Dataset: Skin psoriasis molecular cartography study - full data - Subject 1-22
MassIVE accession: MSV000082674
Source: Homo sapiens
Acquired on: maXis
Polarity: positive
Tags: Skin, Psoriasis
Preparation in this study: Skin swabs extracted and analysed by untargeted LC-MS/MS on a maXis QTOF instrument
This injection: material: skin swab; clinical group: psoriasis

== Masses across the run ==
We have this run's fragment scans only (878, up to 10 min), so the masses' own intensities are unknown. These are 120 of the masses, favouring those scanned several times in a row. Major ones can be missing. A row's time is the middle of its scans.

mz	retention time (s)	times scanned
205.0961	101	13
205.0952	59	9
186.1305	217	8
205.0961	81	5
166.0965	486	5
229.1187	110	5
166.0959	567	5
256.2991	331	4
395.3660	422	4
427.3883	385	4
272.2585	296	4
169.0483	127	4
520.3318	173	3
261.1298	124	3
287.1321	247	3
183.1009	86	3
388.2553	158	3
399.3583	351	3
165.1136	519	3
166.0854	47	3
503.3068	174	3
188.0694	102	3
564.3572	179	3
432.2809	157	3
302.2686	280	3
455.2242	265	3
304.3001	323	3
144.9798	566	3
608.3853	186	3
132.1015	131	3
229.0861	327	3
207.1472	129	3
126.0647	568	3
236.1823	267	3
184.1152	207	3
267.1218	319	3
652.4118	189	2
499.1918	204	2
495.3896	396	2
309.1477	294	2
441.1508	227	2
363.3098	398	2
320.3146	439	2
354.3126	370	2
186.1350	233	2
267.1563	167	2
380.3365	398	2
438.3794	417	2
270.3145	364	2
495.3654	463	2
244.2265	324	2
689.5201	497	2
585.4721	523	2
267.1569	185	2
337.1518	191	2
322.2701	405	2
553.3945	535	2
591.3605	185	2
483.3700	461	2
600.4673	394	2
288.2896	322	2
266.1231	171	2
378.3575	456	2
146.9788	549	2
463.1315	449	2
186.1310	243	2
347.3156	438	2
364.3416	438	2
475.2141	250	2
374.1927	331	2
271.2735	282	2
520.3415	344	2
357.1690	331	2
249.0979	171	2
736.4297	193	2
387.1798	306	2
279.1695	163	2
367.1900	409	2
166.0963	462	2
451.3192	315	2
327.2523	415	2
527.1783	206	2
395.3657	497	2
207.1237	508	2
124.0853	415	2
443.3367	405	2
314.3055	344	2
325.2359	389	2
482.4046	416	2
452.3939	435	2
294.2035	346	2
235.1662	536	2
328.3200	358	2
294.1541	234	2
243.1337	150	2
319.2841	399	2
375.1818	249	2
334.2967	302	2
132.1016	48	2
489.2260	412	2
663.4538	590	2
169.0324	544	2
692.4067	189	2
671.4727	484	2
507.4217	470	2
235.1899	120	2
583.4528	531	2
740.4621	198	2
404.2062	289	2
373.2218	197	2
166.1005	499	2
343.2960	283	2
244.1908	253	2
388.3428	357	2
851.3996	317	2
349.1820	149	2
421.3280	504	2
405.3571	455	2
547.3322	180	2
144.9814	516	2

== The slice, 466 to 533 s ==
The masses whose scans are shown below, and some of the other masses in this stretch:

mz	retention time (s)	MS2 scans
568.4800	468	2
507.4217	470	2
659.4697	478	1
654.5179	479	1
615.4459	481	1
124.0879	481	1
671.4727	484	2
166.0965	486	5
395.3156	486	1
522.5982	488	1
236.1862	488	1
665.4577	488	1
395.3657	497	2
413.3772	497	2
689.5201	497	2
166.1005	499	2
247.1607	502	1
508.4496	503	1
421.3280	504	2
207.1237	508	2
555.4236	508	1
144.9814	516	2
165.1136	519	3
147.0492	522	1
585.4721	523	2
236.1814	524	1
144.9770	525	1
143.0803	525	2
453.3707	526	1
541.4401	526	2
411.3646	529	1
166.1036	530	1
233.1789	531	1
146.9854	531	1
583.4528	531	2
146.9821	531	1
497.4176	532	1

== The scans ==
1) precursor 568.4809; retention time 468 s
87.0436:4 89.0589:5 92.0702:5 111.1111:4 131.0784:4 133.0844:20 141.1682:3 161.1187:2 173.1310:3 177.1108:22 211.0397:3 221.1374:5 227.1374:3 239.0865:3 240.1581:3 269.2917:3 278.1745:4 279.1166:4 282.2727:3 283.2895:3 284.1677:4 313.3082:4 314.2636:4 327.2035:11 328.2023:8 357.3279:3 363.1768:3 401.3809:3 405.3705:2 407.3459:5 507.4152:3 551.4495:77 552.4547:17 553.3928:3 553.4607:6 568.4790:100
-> [M+NH4]+ of C30H62O8; a weak lead is CCCCCCCCCCCCCCCCOCCOCCOCCOCCOCCOCCOCCO or something close to it. Confidence 0.51. Likely class: Organooxygen compounds.
Peak assignments: 87.0436 C4H7O2+ | 173.1310 C13H17+ | 327.2035 C14H31O8+ | 551.4495 C30H63O8+ loss of NH3 | 568.4790 precursor

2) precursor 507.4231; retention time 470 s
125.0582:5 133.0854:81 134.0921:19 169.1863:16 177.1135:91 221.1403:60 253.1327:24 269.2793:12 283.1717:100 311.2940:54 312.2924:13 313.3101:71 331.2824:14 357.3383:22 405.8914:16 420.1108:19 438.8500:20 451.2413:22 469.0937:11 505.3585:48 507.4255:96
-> Tentative composition C28H59O7+.

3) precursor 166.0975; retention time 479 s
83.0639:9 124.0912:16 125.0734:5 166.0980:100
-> Tentative composition C8H12N3O+.

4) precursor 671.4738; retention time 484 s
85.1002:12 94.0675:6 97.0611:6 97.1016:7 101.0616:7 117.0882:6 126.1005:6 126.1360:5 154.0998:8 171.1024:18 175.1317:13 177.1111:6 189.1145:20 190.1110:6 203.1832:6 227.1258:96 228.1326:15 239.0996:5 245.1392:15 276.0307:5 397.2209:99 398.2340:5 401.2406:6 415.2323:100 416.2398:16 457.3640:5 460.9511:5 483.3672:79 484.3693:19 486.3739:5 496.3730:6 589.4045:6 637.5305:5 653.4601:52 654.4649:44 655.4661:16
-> Tentative composition C37H67O10+.
Peak assignments: 85.1002 C6H13+ | 97.1016 C7H13+ | 171.1024 C9H15O3+ | 175.1317 C9H19O3+ | 245.1392 C12H21O5+ | 397.2209 C21H33O7+ | 401.2406 C17H37O10+ | 415.2323 C21H35O8+ | 416.2398 C21H36O8+• | 483.3672 C28H51O6+ | 653.4601 C37H65O9+ loss of H2O | 654.4649 C37H66O9+•

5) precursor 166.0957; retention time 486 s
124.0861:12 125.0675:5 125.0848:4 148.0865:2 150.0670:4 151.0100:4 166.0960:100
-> Tentative composition C8H12N3O+. Confidence 0.89.
Peak assignments: 124.0861 C6H10N3+ loss of C2H2O | 148.0865 C8H10N3+ loss of H2O | 150.0670 C7H8N3O+ loss of CH4 | 166.0960 precursor

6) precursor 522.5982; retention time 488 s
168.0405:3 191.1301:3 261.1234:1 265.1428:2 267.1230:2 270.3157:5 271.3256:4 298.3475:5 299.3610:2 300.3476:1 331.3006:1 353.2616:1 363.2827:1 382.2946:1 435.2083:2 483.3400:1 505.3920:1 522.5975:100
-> Tentative composition C36H76N+.

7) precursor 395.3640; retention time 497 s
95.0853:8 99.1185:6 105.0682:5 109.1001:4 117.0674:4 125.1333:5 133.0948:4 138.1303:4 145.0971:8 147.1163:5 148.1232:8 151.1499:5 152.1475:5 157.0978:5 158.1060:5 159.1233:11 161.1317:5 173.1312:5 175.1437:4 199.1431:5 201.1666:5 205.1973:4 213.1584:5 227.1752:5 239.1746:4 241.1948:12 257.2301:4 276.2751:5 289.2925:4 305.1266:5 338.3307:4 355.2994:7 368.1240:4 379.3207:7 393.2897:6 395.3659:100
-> Tentative composition C29H47+. A better scan would help confirm this.

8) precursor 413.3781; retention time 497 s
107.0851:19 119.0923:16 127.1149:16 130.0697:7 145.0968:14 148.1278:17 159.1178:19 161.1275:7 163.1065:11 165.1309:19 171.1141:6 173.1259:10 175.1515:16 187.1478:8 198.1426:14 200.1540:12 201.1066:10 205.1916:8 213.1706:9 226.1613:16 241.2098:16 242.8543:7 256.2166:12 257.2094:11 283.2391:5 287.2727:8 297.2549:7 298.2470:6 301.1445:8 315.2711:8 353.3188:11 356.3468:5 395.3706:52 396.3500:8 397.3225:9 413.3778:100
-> The ion is C29H49O+.

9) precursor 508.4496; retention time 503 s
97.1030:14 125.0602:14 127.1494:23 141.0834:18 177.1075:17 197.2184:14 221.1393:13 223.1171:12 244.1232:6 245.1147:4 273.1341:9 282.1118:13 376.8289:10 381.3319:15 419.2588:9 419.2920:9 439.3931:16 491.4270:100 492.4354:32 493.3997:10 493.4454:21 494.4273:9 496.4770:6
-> Low-mass fragments fit 125.0602 C7H9O2+. Ranked ion formulas (unconfirmed): C35H58NO+, score 0.13. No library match.

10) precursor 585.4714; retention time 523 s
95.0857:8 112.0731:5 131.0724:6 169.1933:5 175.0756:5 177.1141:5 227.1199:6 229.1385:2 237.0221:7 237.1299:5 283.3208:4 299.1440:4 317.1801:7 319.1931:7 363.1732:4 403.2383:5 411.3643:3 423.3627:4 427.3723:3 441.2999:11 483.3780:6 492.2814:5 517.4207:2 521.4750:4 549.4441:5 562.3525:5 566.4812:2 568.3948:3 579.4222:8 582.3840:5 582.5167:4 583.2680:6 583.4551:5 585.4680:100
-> The ion is C32H66NaO7+. Another ion of the same compound would help confirm this.

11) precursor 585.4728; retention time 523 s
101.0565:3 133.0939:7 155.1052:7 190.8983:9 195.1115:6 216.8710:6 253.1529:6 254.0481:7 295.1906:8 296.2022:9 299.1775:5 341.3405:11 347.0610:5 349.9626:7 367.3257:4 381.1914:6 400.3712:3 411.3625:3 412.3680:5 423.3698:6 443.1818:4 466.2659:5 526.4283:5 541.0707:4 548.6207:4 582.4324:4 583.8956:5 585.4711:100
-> Tentative composition C32H66NaO7+. Another ion of the same compound would help confirm this.

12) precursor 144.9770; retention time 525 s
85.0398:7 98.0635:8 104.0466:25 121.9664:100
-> Likely inorganic or metal-containing ion. Confidence 0.80.

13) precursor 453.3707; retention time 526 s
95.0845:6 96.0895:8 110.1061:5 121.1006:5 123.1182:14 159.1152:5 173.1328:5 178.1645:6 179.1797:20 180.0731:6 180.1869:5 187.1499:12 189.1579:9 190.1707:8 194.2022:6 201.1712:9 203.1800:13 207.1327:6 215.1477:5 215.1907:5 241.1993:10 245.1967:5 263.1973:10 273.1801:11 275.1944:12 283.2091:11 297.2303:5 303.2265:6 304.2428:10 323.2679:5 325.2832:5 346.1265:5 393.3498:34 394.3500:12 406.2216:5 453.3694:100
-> Tentative composition C31H49O2+.

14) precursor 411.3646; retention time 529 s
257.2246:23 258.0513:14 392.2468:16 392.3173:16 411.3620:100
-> Tentative composition C29H47O+. A better scan would help confirm this.

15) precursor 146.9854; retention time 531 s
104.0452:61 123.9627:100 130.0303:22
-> Likely inorganic or metal-containing ion. Confidence 0.80.

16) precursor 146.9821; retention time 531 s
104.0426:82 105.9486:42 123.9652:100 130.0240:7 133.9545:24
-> Likely inorganic or metal-containing ion. A better scan would help confirm this. Confidence 0.60.

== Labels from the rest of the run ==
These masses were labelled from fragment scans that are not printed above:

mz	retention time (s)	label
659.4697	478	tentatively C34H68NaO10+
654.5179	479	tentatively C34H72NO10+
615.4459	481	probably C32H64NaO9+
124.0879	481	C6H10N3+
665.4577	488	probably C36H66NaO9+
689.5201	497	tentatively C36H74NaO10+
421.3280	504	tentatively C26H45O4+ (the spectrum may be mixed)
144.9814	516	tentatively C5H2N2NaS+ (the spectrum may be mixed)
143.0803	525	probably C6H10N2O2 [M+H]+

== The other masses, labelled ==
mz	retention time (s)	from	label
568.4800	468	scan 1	tentatively CCCCCCCCCCCCCCCCOCCOCCOCCOCCOCCOCCOCCO or an isomer, C30H62O8 [M+NH4]+, usually a lab contaminant
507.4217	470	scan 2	tentatively C28H59O7+
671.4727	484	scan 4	tentatively C37H67O10+
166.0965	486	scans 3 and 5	tentatively C8H12N3O+
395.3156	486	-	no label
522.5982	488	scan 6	tentatively C36H76N+
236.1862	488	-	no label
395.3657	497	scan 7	tentatively C29H47+
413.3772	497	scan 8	probably C29H49O+
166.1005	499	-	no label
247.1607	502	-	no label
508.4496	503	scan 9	no label
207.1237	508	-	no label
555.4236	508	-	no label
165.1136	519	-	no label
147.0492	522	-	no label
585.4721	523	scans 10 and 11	probably C32H66NaO7+
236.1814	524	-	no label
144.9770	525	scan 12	probably an inorganic or metal-containing ion
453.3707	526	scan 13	tentatively C31H49O2+
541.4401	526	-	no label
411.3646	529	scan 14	tentatively C29H47O+
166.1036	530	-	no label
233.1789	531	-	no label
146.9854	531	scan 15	probably an inorganic or metal-containing ion
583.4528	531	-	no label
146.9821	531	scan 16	probably an inorganic or metal-containing ion
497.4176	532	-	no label